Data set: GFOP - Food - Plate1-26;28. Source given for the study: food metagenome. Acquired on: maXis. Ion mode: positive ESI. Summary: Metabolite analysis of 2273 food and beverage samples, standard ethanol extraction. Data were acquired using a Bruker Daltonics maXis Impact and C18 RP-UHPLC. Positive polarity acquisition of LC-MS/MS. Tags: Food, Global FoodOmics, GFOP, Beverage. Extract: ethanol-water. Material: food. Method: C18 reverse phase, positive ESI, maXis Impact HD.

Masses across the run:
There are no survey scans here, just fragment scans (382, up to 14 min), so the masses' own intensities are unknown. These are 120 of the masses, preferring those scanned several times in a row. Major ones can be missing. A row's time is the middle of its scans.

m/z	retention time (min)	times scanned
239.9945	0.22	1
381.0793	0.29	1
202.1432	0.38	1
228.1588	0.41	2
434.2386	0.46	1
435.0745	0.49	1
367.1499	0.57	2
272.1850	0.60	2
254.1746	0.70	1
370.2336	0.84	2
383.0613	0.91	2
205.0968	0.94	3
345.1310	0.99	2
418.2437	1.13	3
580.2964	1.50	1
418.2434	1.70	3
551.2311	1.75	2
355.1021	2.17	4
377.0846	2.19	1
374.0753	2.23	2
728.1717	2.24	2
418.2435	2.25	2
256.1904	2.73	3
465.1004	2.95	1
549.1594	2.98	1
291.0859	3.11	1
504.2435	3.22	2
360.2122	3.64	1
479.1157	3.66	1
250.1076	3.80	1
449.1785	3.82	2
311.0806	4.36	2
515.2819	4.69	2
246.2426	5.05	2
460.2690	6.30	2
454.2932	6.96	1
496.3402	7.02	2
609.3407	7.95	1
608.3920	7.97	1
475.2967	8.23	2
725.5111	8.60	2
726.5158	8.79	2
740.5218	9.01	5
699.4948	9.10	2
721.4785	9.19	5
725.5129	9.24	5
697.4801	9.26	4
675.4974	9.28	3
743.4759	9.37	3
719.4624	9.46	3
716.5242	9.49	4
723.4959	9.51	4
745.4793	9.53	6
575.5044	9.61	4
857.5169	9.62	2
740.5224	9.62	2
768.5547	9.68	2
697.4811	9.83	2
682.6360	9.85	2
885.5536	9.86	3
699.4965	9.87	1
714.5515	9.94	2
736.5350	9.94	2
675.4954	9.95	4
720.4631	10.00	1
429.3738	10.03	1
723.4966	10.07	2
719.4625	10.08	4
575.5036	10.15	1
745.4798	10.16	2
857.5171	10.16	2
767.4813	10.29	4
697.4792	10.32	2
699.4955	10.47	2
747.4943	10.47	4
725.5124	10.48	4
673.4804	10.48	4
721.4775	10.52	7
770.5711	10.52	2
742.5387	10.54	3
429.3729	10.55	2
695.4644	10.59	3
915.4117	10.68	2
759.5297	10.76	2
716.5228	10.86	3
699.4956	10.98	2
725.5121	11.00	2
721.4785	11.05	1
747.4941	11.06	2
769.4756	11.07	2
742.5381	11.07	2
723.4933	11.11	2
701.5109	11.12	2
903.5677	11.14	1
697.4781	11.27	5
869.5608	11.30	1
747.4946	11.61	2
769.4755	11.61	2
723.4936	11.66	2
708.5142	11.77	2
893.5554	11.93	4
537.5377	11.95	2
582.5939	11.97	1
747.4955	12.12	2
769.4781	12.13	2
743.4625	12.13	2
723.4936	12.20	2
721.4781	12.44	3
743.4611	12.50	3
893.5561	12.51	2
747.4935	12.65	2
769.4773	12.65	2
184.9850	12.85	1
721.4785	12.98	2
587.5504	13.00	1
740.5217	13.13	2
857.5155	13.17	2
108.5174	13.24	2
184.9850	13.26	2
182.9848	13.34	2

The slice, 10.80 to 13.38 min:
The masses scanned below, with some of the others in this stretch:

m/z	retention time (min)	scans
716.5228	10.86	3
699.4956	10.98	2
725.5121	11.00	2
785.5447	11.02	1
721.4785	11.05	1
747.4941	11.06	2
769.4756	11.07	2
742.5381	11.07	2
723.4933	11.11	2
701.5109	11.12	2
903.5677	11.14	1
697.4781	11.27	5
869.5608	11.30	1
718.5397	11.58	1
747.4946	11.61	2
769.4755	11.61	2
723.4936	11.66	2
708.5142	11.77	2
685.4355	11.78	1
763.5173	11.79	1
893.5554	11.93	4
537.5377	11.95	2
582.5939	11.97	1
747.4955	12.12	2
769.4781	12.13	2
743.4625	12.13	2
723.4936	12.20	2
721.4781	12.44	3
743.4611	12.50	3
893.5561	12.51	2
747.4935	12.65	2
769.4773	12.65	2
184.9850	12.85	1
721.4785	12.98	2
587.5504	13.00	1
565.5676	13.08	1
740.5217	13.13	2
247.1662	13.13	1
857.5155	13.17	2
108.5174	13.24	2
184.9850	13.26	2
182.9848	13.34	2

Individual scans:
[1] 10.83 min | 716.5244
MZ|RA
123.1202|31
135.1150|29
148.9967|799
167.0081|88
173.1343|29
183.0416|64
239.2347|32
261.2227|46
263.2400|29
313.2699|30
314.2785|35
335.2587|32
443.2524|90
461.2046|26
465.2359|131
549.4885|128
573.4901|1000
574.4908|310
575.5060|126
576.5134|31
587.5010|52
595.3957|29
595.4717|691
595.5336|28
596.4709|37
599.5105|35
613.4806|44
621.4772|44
Ion formula probably C39H75NO8P+.
Peak formulas, by exact mass: 587.5010 C38H67O4+; 575.5060 C37H67O4+; 573.4901 C37H65O4+; 549.4885 C35H65O4+; 443.2524 C23H40O6P+; 183.0416 C5H12O5P+

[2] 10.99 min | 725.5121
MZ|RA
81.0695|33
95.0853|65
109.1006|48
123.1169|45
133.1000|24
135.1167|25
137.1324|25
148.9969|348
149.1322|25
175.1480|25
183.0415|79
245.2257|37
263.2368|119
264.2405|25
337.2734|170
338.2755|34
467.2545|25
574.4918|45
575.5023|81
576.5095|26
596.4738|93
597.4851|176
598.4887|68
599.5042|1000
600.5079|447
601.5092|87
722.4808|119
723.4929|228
C41H74O8P+; most likely C41H73O8P as [M+H]+. No structure assigned.
Peak formulas, by exact mass: 599.5042 C39H67O4+; 575.5023 C37H67O4+; 337.2734 C21H37O3+; 263.2368 C18H31O+; 183.0415 C5H12O5P+; 123.1169 C9H15+; 109.1006 C8H13+; 95.0853 C7H11+

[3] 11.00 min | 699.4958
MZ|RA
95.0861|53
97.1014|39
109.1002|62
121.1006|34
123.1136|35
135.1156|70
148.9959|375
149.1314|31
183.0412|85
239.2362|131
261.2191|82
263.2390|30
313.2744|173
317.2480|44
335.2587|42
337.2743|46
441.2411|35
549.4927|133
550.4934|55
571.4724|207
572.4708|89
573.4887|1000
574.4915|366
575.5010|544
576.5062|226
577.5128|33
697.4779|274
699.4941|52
Ion formula probably C39H72O8P+. Another ion of the same compound would help confirm this.
Peak formulas, by exact mass: 699.4941 C39H72O8P+ (precursor); 575.5010 C37H67O4+; 573.4887 C37H65O4+; 571.4724 C37H63O4+; 337.2743 C21H37O3+; 335.2587 C21H35O3+; 317.2480 C21H33O2+; 313.2744 C19H37O3+; 261.2191 C18H29O+; 239.2362 C16H31O+; 183.0412 C5H12O5P+; 135.1156 C10H15+; 109.1002 C8H13+; 95.0861 C7H11+

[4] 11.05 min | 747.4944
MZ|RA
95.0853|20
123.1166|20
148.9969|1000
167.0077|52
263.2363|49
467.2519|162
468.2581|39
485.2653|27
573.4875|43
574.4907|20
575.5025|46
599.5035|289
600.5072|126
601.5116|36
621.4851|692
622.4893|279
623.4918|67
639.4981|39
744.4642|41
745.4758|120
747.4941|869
Appears at about the same time as scan 2, and together they fit one molecule, C41H73O8P, as [M+H]+ there and [M+Na]+ here. [M+Na]+ of C41H73O8P; a weak lead is CCCCCC=CCC=CCCCCCCCC(=O)OCC(COP(=O)(O)OCC)OC(=O)CCCCCCCC=CCC=CCCCCC or something close to it.
Peak formulas, by exact mass: 747.4941 C41H73NaO8P+ (precursor); 263.2363 C18H31O+; 167.0077 C2H9NaO5P+; 148.9969 C2H7NaO4P+

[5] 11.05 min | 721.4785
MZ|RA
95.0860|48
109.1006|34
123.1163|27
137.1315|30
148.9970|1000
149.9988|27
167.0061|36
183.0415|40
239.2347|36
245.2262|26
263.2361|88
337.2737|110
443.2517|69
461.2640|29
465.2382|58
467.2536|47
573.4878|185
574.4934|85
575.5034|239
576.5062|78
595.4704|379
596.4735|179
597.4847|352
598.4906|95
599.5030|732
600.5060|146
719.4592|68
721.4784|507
[M+Na]+ of C39H71O8P: CCC=CCC=CCC=CCCCCCCCC(=O)OC(COC(=O)CCCCCCCCCCCCCCC)COP(=O)(O)OCC, or an isomer much like it. Class: Glycerophospholipids.
Peak formulas, by exact mass: 721.4784 C39H71NaO8P+ (precursor); 599.5030 C37H68NaO4+; 597.4847 C37H66NaO4+; 465.2382 C23H39NaO6P+; 337.2737 C21H37O3+; 263.2361 C18H31O+; 148.9970 C2H7NaO4P+; 95.0860 C7H11+
Structure candidates for C39H71O8P [M+Na]+, most likely first: 0.37 CCC=CCC=CCC=CCCCCCCCC(=O)OC(COC(=O)CCCCCCCCCCCCCCC)COP(=O)(O)OCC; 0.04 CCCC=CCC=CCCCCCCCC(=O)OC(COC(=O)CCCCCCCC=CCCCCCCCC)COP(=O)(O)OCC; 0.03 CCC=CCC=CCC=CCCCCCCCCCC(=O)OC(COC(=O)CCCCCCCCCCCCC)COP(=O)(O)OCC; 0.56 something else

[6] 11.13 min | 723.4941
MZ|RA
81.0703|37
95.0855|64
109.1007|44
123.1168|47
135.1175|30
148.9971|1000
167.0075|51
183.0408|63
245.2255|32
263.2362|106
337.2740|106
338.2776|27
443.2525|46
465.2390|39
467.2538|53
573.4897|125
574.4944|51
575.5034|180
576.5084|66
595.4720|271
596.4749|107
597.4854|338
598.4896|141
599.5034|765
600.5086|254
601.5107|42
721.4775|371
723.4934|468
[M+Na]+ of C39H73O8P; a weak lead is CCCCCC=CCC=CCCCCCCCC(=O)OCC(COP(=O)(O)OCC)OC(=O)CCCCCCCCCCCCCCC or something close to it. Class: Glycerophospholipids. Another ion of the same compound would help confirm this.
Peak formulas, by exact mass: 723.4934 C39H73NaO8P+ (precursor); 599.5034 C37H68NaO4+; 573.4897 C37H65O4+; 467.2538 C23H41NaO6P+; 337.2740 C21H37O3+; 263.2362 C18H31O+; 167.0075 C2H9NaO5P+; 148.9971 C2H7NaO4P+; 123.1168 C9H15+; 109.1007 C8H13+; 95.0855 C7H11+

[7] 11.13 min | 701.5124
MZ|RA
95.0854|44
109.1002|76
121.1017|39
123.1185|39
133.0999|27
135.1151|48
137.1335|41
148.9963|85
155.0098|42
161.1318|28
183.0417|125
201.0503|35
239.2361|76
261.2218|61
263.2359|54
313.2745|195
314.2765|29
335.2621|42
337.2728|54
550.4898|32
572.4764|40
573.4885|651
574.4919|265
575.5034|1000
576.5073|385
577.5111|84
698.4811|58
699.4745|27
Appears at about the same time as scan 6, and the two masses fit one molecule, C39H73O8P, as [M+Na]+ there and [M+H]+ here. From this scan alone: [M+H]+ of C39H73O8P; a weak lead is 1-palmitoyl-2-linoleoyl-glycero-3-phosphoethanol, CCCCCC=CCC=CCCCCCCCC(=O)OC(COC(=O)CCCCCCCCCCCCCCC)COP(=O)(O)OCC or something close to it. Class: Glycerophospholipids.
Peak formulas, by exact mass: 575.5034 C37H67O4+; 573.4885 C37H65O4+; 337.2728 C21H37O3+; 313.2745 C19H37O3+; 263.2359 C18H31O+; 261.2218 C18H29O+; 239.2361 C16H31O+; 183.0417 C5H12O5P+; 155.0098 C3H8O5P+; 109.1002 C8H13+; 95.0854 C7H11+

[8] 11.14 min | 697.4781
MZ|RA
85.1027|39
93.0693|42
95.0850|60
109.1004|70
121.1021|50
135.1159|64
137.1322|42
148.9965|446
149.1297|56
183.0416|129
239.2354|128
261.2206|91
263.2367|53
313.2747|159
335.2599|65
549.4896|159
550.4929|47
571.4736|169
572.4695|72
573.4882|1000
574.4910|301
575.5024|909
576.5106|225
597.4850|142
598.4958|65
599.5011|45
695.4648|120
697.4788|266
C37H71NaO8P+; most likely C37H71O8P as [M+Na]+. No structure assigned. Class: Glycerophospholipids.
Peak formulas, by exact mass: 697.4788 C37H71NaO8P+ (precursor); 599.5011 C37H68NaO4+ (H3PO4 lost); 575.5024 C35H68NaO4+; 549.4896 C35H65O4+; 313.2747 C19H37O3+; 263.2367 C18H31O+; 261.2206 C18H29O+; 239.2354 C16H31O+; 148.9965 C2H7NaO4P+; 137.1322 C10H17+; 135.1159 C10H15+; 109.1004 C8H13+; 95.0850 C7H11+; 93.0693 C7H9+

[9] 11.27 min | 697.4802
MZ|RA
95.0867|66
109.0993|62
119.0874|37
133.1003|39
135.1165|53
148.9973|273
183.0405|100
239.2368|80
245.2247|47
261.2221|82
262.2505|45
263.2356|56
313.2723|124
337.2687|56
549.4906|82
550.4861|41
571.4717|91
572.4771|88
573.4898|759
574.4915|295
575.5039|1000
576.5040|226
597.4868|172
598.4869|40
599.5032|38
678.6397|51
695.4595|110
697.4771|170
Ion formula probably C37H71NaO8P+. A better scan would help confirm this.

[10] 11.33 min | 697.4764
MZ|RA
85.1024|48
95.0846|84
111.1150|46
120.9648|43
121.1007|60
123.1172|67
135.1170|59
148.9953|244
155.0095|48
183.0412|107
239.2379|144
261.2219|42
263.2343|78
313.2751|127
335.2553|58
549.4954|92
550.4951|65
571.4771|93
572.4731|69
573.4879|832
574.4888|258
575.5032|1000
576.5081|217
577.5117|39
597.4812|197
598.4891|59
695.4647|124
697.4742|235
C37H71NaO8P+; most likely C37H71O8P as [M+Na]+. No structure assigned. Class: Glycerophospholipids.
Peak formulas, by exact mass: 697.4742 C37H71NaO8P+ (precursor); 575.5032 C35H68NaO4+; 573.4879 C35H66NaO4+; 313.2751 C19H37O3+; 261.2219 C18H29O+; 239.2379 C16H31O+; 135.1170 C10H15+; 123.1172 C9H15+; 121.1007 C9H13+; 95.0846 C7H11+

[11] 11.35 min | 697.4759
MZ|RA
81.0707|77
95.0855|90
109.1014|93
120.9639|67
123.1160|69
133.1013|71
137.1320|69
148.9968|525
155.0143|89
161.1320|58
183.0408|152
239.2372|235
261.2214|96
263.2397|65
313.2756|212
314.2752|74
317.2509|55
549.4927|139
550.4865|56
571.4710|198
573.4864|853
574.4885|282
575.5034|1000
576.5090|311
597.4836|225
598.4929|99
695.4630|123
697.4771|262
C37H71NaO8P+; most likely C37H71O8P as [M+Na]+. No structure assigned. Class: Glycerophospholipids.
Peak formulas, by exact mass: 697.4771 C37H71NaO8P+ (precursor); 575.5034 C35H68NaO4+; 573.4864 C35H66NaO4+; 571.4710 C35H64NaO4+; 261.2214 C18H29O+; 239.2372 C16H31O+; 161.1320 C12H17+; 148.9968 C2H7NaO4P+; 137.1320 C10H17+; 133.1013 C10H13+; 123.1160 C9H15+; 109.1014 C8H13+; 95.0855 C7H11+; 81.0707 C6H9+

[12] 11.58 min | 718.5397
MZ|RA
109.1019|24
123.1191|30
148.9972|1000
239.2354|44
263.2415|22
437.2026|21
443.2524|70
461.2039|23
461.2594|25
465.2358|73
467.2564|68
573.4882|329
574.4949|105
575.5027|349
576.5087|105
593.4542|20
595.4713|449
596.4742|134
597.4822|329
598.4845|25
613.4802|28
Ion formula probably C39H77NO8P+. A better scan would help confirm this.
Peak formulas, by exact mass: 597.4822 C32H70O7P+; 575.5027 C37H67O4+; 574.4949 C33H69NO4P+; 573.4882 C37H65O4+; 239.2354 C16H31O+

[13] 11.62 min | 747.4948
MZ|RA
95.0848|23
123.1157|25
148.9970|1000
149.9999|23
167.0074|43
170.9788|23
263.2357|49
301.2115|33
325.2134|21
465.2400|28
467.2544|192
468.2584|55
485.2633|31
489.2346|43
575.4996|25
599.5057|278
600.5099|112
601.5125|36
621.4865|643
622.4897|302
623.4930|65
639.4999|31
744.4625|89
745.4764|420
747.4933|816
[M+Na]+ of C41H73O8P; a weak lead is CCCCCC=CCC=CCCCCCCCC(=O)OCC(COP(=O)(O)OCC)OC(=O)CCCCCCCC=CCC=CCCCCC or something close to it. Class: Glycerophospholipids.
Peak formulas, by exact mass: 747.4933 C41H73NaO8P+ (precursor); 599.5057 C39H67O4+; 489.2346 C25H39NaO6P+; 167.0074 C2H9NaO5P+; 148.9970 C2H7NaO4P+

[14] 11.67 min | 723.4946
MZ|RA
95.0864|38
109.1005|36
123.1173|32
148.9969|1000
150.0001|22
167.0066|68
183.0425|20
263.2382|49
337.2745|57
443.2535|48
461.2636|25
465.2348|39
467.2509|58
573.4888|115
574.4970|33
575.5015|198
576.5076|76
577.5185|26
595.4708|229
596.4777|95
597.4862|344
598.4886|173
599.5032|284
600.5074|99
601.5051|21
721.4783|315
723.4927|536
[M+Na]+ of C39H73O8P; a weak lead is CCCCCC=CCC=CCCCCCCCC(=O)OCC(COP(=O)(O)OCC)OC(=O)CCCCCCCCCCCCCCC or something close to it. Class: Glycerophospholipids. Another ion of the same compound would help confirm this.
Peak formulas, by exact mass: 723.4927 C39H73NaO8P+ (precursor); 599.5032 C37H68NaO4+; 598.4886 C37H67NaO4+•; 573.4888 C37H65O4+; 467.2509 C23H41NaO6P+; 337.2745 C21H37O3+; 263.2382 C18H31O+; 167.0066 C2H9NaO5P+; 148.9969 C2H7NaO4P+

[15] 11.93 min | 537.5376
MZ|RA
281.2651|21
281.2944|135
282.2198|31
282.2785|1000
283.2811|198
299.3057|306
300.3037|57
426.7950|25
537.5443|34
[M+H]+ of C34H68N2O2; a weak lead is N-[2-(hexadecanoylamino)ethyl]hexadecanamide, CCCCCCCCCCCCCCCC(=O)NCCNC(=O)CCCCCCCCCCCCCCC or something close to it. Class: Fatty Acyls.
Peak formulas, by exact mass: 299.3057 C18H39N2O+; 282.2785 C18H36NO+; 281.2944 C18H37N2+

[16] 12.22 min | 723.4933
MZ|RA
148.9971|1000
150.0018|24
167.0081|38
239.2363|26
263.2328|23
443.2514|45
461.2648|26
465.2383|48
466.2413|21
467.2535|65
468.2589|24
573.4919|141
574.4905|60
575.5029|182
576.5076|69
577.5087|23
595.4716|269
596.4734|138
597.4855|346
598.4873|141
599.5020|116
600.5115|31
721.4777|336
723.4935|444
Ion formula probably C41H72O8P+. A better scan would help confirm this.

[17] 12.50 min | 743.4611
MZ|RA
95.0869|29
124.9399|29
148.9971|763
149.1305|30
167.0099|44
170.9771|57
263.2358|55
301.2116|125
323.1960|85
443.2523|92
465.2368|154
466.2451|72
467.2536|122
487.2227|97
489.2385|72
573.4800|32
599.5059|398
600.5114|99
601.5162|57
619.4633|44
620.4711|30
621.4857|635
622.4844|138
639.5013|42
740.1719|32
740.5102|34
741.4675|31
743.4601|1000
Ranked ion formulas (unconfirmed): C41H69NaO8P+, score 0.30. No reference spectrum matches.

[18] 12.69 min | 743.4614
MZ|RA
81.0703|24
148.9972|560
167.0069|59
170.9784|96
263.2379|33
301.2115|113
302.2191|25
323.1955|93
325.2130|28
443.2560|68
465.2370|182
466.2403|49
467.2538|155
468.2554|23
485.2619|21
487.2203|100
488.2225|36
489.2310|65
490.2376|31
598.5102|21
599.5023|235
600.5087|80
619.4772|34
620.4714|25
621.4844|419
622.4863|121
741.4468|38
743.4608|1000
C41H69NaO8P+; most likely C41H69O8P as [M+Na]+. No structure assigned. Class: Glycerophospholipids. A better scan would help confirm this.
Peak formulas, by exact mass: 743.4608 C41H69NaO8P+ (precursor); 621.4844 C39H66NaO4+; 487.2203 C25H37NaO6P+; 443.2560 C23H40O6P+; 301.2115 C18H30NaO2+; 263.2379 C18H31O+; 167.0069 C2H9NaO5P+; 148.9972 C2H7NaO4P+; 81.0703 C6H9+
Structure candidates for C41H69O8P [M+Na]+, most likely first: 0.42 CCC=CCC=CCC=CCCCCCCCC(=O)OCC(COP(=O)(O)OCC)OC(=O)CCCCCCCC=CCC=CCC=CCC; 0.09 CCC=CCC=CCC=CCCCCCCCCCC(=O)OC(COC(=O)CCCCCC=CCC=CCC=CCC)COP(=O)(O)OCC; 0.49 something else

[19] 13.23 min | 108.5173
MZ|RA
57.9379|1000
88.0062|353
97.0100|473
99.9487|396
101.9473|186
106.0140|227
Likely inorganic or metal-containing ion. A better scan would help confirm this.

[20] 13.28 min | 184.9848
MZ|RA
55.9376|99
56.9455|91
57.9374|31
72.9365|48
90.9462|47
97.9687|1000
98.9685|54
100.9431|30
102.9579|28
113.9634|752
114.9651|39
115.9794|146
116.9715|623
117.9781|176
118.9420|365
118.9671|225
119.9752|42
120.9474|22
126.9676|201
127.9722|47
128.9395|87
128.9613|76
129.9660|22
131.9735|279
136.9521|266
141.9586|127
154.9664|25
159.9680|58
Likely inorganic or metal-containing ion.

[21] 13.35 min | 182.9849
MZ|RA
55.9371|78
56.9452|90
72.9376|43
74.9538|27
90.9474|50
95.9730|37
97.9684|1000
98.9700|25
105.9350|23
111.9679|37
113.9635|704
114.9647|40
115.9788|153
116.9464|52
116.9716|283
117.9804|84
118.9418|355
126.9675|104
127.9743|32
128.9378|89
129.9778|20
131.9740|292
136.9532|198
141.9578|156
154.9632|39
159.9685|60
Likely inorganic or metal-containing ion.

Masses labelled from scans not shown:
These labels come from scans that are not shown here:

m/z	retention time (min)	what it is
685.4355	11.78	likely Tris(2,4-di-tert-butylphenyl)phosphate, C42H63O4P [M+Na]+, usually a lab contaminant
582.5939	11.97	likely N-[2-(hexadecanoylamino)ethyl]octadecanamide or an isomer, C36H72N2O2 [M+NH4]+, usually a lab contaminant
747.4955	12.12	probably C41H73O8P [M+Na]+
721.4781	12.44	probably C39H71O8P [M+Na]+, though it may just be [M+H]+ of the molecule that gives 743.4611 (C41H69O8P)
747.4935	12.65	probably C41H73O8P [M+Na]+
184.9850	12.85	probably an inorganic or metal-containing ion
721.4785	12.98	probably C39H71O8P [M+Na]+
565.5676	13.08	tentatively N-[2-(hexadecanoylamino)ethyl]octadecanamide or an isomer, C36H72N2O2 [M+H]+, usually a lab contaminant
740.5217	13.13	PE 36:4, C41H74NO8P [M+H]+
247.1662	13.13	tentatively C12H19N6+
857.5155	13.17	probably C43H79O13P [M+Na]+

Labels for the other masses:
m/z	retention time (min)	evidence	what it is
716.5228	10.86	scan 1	tentatively C39H75NO8P+
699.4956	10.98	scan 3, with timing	probably [M+H]+ of the molecule that gives 721.4785 (C39H71O8P)
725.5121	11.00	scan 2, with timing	probably [M+H]+ of the molecule that gives 747.4941 (C41H73O8P)
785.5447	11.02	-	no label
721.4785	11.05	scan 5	CCC=CCC=CCC=CCCCCCCCC(=O)OC(COC(=O)CCCCCCCCCCCCCCC)COP(=O)(O)OCC or an isomer, C39H71O8P [M+Na]+
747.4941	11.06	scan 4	tentatively CCCCCC=CCC=CCCCCCCCC(=O)OCC(COP(=O)(O)OCC)OC(=O)CCCCCCCC=CCC=CCCCCC or an isomer, C41H73O8P [M+Na]+
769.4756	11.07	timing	probably [M+2Na-H]+ of the molecule that gives 747.4941 (C41H73O8P)
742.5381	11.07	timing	probably [M+NH4]+ of the molecule that gives 747.4941 (C41H73O8P)
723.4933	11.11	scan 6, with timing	tentatively CCCCCC=CCC=CCCCCCCCC(=O)OCC(COP(=O)(O)OCC)OC(=O)CCCCCCCCCCCCCCC or an isomer, C39H73O8P [M+Na]+, though it may just be [M+Na]+ of the molecule that gives 701.5109 (C39H73O8P)
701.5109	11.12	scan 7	tentatively 1-palmitoyl-2-linoleoyl-glycero-3-phosphoethanol or an isomer, C39H73O8P [M+H]+
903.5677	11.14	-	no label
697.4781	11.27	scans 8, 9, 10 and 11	probably C37H71O8P [M+Na]+
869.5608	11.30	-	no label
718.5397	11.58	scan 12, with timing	probably [M+NH4]+ of the molecule that gives 723.4936 (C39H73O8P)
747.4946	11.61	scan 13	tentatively CCCCCC=CCC=CCCCCCCCC(=O)OCC(COP(=O)(O)OCC)OC(=O)CCCCCCCC=CCC=CCCCCC or an isomer, C41H73O8P [M+Na]+
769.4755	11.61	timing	probably [M+2Na-H]+ of the molecule that gives 747.4946 (C41H73O8P)
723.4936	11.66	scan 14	tentatively CCCCCC=CCC=CCCCCCCCC(=O)OCC(COP(=O)(O)OCC)OC(=O)CCCCCCCCCCCCCCC or an isomer, C39H73O8P [M+Na]+
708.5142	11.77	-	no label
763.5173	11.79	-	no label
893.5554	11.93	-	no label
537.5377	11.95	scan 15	tentatively N-[2-(hexadecanoylamino)ethyl]hexadecanamide or an isomer, C34H68N2O2 [M+H]+, usually a lab contaminant
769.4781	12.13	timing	probably [M+2Na-H]+ of the molecule that gives 747.4955 (C41H73O8P)
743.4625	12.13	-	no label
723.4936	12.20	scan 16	tentatively C41H72O8P+
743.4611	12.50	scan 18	probably C41H69O8P [M+Na]+
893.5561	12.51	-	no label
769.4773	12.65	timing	probably [M+2Na-H]+ of the molecule that gives 747.4935 (C41H73O8P)
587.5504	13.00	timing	probably [M+Na]+ of the molecule that gives 565.5676 (tentatively N-[2-(hexadecanoylamino)ethyl]octadecanamide or an isomer), usually a lab contaminant
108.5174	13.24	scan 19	probably an inorganic or metal-containing ion
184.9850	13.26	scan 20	probably an inorganic or metal-containing ion
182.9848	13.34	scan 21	probably an inorganic or metal-containing ion

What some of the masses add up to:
- At 11.05 min, 2 masses probably come from one molecule, CCC=CCC=CCC=CCCCCCCCC(=O)OC(COC(=O)CCCCCCCCCCCCCCC)COP(=O)(O)OCC or an isomer (C39H71O8P): 721.4785 [M+Na]+ and 699.4956 [M+H]+.
- At 11.06 min, 4 masses probably come from one molecule, tentatively CCCCCC=CCC=CCCCCCCCC(=O)OCC(COP(=O)(O)OCC)OC(=O)CCCCCCCC=CCC=CCCCCC or an isomer (C41H73O8P): 747.4941 [M+Na]+, 725.5121 [M+H]+, 742.5381 [M+NH4]+ and 769.4756 [M+2Na-H]+.
- At 11.61 min, 2 masses probably come from one molecule, tentatively CCCCCC=CCC=CCCCCCCCC(=O)OCC(COP(=O)(O)OCC)OC(=O)CCCCCCCC=CCC=CCCCCC or an isomer (C41H73O8P): 747.4946 [M+Na]+ and 769.4755 [M+2Na-H]+.
- At 11.66 min, 2 masses probably come from one molecule, tentatively CCCCCC=CCC=CCCCCCCCC(=O)OCC(COP(=O)(O)OCC)OC(=O)CCCCCCCCCCCCCCC or an isomer (C39H73O8P): 723.4936 [M+Na]+ and 718.5397 [M+NH4]+.
- At 12.12 min, 2 masses probably come from one molecule, C41H73O8P: 747.4955 [M+Na]+ and 769.4781 [M+2Na-H]+.
- At 12.65 min, 2 masses probably come from one molecule, C41H73O8P: 747.4935 [M+Na]+ and 769.4773 [M+2Na-H]+.
- At 13.08 min, 2 masses probably come from one molecule, tentatively N-[2-(hexadecanoylamino)ethyl]octadecanamide or an isomer (C36H72N2O2), usually a lab contaminant: 565.5676 [M+H]+ and 587.5504 [M+Na]+.